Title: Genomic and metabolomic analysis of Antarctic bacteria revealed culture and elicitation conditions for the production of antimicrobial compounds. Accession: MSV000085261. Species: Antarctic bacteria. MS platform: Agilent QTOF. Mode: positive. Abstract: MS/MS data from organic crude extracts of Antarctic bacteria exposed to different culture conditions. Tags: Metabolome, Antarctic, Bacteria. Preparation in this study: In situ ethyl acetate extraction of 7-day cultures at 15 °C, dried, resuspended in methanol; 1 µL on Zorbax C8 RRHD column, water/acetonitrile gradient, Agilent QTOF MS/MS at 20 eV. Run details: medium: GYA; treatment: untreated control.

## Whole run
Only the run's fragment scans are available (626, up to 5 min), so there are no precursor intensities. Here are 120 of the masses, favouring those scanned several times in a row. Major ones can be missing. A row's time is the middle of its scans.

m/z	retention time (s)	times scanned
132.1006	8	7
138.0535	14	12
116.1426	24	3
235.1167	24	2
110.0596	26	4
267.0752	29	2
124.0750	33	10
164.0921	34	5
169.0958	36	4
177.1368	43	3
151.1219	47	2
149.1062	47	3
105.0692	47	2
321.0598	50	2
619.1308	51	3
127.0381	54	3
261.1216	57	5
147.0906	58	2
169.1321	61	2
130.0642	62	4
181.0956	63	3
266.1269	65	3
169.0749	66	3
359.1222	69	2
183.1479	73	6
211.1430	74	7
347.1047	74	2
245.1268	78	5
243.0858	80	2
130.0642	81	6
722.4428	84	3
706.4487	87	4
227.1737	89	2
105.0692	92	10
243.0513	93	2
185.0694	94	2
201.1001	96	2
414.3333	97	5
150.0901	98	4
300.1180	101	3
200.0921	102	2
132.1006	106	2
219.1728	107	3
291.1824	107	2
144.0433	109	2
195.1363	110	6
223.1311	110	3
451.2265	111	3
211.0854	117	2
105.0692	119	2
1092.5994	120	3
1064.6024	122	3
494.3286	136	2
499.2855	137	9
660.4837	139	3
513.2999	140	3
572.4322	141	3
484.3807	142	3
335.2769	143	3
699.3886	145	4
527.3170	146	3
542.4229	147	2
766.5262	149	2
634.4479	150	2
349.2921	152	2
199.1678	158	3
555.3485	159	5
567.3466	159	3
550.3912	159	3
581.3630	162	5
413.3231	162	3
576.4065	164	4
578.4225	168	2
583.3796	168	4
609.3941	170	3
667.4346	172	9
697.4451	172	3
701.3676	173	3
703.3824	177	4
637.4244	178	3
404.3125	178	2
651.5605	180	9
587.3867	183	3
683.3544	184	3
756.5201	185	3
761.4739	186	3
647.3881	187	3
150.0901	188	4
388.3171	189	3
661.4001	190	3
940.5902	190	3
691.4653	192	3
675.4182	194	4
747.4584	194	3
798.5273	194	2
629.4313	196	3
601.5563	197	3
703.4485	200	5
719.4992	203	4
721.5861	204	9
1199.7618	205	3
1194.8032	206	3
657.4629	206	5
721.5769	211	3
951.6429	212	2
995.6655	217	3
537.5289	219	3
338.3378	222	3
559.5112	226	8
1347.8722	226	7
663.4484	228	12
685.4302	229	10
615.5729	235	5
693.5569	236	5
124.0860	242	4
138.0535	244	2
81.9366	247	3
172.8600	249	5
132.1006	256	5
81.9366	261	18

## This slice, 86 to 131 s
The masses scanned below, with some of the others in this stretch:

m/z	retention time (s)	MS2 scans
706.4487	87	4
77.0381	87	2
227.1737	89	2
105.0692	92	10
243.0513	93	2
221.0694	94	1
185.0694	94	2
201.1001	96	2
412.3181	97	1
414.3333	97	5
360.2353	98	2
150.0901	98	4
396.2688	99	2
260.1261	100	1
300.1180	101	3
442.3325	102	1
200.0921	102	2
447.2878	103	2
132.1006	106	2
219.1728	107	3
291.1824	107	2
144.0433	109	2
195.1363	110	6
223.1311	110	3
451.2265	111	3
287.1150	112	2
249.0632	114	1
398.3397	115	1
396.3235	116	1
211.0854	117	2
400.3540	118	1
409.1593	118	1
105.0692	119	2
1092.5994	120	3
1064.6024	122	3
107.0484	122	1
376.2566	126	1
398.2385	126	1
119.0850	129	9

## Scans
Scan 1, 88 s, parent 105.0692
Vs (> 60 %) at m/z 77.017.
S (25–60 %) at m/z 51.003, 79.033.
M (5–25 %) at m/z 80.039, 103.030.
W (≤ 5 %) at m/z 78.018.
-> Best ion formula, uncertain: C8H9+. This scan alone may not settle the call.

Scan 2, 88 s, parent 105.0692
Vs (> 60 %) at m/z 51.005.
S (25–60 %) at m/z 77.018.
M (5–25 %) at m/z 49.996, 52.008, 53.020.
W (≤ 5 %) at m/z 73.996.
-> Composition C8H9+; not identified further. This scan alone may not settle the call. Much of the strong signal is not assigned to this ion.

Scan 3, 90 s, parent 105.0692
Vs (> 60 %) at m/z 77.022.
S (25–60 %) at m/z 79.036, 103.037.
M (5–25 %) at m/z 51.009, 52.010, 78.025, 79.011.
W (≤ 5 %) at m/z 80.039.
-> Best ion formula, uncertain: C8H9+. This scan alone may not settle the call. Much of the strong signal is not assigned to this ion.

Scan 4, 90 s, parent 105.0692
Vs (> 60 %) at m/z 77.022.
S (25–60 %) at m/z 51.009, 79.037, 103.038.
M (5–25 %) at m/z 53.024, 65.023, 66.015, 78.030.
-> Best ion formula, uncertain: C8H9+. This scan alone may not settle the call. Much of the strong signal is not assigned to this ion.

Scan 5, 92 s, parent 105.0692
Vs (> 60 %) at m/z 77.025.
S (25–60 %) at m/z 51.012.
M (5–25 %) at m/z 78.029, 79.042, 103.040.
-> Best ion formula, uncertain: C8H9+. This scan alone may not settle the call. Much of the strong signal is not assigned to this ion.

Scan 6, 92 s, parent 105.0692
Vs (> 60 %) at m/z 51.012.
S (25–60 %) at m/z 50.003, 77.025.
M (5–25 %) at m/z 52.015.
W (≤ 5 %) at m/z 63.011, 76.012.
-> Best ion formula, uncertain: C8H9+. This scan alone may not settle the call. Much of the strong signal is not assigned to this ion.

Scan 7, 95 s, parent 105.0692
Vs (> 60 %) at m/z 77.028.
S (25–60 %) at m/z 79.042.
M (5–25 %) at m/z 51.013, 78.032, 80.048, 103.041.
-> Best ion formula, uncertain: C8H9+. This scan alone may not settle the call. Much of the strong signal is not assigned to this ion.

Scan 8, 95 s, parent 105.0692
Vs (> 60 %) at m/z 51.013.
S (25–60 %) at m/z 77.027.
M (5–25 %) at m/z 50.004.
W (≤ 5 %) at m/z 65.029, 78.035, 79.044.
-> Best ion formula, uncertain: C8H9+. This scan alone may not settle the call. Much of the strong signal is not assigned to this ion.

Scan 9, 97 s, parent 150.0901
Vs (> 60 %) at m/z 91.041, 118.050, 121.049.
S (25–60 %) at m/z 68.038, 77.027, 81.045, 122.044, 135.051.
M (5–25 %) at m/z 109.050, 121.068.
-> Best ion formula, uncertain: C9H12NO+. This scan alone may not settle the call.

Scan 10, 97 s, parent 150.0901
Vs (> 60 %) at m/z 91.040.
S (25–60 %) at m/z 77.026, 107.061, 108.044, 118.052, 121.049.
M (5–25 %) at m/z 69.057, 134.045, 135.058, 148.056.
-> Best ion formula, uncertain: C9H12NO+. Much of the strong signal is not assigned to this ion.

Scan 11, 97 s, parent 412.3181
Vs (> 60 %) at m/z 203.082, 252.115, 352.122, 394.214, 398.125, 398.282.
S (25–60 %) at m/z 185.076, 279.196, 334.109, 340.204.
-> Composition C27H42NO2+; not identified further. This scan alone may not settle the call.

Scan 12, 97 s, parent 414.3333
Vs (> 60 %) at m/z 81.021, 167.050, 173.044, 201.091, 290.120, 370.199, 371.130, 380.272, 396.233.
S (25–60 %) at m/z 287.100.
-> Best ion formula, uncertain: C27H44NO2+. This scan alone may not settle the call.

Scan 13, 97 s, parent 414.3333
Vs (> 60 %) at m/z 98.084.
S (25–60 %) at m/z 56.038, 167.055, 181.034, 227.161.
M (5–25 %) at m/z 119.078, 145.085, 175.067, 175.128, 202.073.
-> Best ion formula, uncertain: C27H44NO2+. This scan alone may not settle the call.

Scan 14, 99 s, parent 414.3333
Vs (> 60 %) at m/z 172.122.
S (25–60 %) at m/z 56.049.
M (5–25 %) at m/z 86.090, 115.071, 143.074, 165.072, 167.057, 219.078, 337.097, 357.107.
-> Best ion formula, uncertain: C27H44NO2+. This scan alone may not settle the call.

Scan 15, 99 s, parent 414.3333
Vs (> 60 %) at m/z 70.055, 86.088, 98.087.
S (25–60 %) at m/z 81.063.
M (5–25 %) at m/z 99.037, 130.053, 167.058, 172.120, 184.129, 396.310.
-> Best ion formula, uncertain: C27H44NO2+. This scan alone may not settle the call.

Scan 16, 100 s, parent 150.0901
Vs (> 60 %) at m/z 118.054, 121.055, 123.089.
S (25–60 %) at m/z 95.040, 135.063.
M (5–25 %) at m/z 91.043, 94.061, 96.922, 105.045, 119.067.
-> Best ion formula, uncertain: C9H12NO+. This scan alone may not settle the call. Much of the strong signal is not assigned to this ion.

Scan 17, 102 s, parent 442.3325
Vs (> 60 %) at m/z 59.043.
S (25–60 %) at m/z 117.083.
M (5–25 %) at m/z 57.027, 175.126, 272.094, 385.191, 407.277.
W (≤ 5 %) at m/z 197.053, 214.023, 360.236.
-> Best ion formula, uncertain: C21H48NO8+. This scan alone may not settle the call. Much of the strong signal is not assigned to this ion.

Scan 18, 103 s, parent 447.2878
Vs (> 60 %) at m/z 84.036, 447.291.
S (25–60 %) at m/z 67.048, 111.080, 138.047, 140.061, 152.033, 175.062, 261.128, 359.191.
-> Best ion formula, uncertain: C21H44NaO8+. Another ion of the same compound would help confirm this. Much of the strong signal is not assigned to this ion.

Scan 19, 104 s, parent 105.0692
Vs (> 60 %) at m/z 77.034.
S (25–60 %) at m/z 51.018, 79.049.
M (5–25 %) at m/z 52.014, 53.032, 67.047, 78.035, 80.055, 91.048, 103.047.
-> Composition C8H9+; not identified further. This scan alone may not settle the call. Much of the strong signal is not assigned to this ion.

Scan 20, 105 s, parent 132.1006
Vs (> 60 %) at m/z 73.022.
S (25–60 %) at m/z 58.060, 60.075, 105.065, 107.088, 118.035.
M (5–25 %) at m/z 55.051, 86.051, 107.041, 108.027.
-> No annotation.

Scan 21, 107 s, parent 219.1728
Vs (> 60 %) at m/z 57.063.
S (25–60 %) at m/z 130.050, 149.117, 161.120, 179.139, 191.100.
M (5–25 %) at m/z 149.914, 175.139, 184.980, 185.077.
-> Composition C15H23O+; not identified further. This scan alone may not settle the call.

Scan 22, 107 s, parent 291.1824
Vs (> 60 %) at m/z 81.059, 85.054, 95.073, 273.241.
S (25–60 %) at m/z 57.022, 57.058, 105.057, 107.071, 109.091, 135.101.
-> Not annotated.

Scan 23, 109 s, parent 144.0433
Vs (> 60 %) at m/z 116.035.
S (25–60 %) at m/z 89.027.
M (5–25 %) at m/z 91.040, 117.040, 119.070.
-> Composition C9H6NO+; not identified further. This scan alone may not settle the call. Much of the strong signal is not assigned to this ion.

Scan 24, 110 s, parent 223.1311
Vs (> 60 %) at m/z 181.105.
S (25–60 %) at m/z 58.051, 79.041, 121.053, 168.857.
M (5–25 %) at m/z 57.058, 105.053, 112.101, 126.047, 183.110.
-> Best ion formula, uncertain: C11H20NaO3+. Another ion of the same compound would help confirm this. Much of the strong signal is not assigned to this ion.

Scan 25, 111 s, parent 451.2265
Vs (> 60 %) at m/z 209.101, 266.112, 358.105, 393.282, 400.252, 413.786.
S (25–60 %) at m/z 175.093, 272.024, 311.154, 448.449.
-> Composition C22H36NaO8+; not identified further. Another ion of the same compound would help confirm this.

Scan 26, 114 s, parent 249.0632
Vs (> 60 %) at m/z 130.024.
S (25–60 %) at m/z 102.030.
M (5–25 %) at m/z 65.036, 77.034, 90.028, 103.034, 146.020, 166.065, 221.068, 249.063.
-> Best ion formula, uncertain: C15H9N2O2+. Much of the strong signal is not assigned to this ion.

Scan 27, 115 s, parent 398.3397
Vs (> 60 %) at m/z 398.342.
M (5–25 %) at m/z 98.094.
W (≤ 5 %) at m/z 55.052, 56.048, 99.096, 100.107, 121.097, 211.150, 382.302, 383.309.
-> Composition C27H44NO+; not identified further.

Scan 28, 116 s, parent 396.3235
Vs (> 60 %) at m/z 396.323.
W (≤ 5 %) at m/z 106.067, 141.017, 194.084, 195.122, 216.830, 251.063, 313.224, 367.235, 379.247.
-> Composition C27H42NO+; not identified further. This scan alone may not settle the call.

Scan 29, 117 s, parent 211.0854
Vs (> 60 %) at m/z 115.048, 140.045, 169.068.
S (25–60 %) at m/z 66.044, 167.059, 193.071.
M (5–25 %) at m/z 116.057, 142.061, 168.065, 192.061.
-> Composition C13H11N2O+; not identified further. This scan alone may not settle the call. Much of the strong signal is not assigned to this ion.

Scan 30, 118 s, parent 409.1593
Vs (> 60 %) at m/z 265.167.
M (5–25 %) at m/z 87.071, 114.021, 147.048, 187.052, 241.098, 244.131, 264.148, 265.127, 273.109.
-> Formula candidates: C19H25N2O8+ 0.30.

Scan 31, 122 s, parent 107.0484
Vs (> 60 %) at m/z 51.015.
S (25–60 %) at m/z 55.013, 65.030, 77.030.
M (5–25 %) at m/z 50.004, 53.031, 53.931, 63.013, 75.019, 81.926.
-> Best ion formula, uncertain: C7H7O+. Much of the strong signal is not assigned to this ion.

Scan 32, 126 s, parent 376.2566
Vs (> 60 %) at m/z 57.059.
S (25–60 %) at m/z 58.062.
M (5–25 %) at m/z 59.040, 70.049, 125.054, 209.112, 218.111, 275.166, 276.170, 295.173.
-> Composition C21H34N3O3+; not identified further. This scan alone may not settle the call. Much of the strong signal is not assigned to this ion.

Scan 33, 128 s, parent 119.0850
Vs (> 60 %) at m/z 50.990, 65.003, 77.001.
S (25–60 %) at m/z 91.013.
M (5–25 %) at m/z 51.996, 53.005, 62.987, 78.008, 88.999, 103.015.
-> Composition C9H11+; not identified further. This scan alone may not settle the call. Much of the strong signal is not assigned to this ion.

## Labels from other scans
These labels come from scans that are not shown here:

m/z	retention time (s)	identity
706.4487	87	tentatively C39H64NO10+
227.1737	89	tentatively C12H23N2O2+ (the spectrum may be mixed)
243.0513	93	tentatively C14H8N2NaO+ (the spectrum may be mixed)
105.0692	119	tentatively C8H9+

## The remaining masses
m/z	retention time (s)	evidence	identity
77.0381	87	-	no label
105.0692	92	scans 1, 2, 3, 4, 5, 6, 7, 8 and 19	tentatively C8H9+
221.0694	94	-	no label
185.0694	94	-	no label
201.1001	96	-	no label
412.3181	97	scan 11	probably C27H42NO2+
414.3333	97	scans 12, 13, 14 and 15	tentatively C27H44NO2+
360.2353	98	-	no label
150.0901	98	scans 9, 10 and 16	tentatively C9H12NO+
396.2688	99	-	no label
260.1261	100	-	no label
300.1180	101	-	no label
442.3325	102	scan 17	tentatively C21H48NO8+ (the spectrum may be mixed)
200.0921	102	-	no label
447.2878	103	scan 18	tentatively C21H44NaO8+ (the spectrum may be mixed)
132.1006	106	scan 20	no label
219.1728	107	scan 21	probably C15H23O+
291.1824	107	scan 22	no label
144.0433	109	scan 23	probably C9H6NO+ (the spectrum may be mixed)
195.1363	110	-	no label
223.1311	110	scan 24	tentatively C11H20NaO3+ (the spectrum may be mixed)
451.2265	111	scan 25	probably C22H36NaO8+
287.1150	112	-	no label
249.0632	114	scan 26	tentatively C15H9N2O2+ (the spectrum may be mixed)
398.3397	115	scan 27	probably C27H44NO+
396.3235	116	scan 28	probably C27H42NO+
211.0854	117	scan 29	probably C13H11N2O+ (the spectrum may be mixed)
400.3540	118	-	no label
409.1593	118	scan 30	no label
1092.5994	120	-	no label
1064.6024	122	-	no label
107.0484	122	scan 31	tentatively C7H7O+ (the spectrum may be mixed)
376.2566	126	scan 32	probably C21H34N3O3+ (the spectrum may be mixed)
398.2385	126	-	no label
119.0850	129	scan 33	probably C9H11+ (the spectrum may be mixed)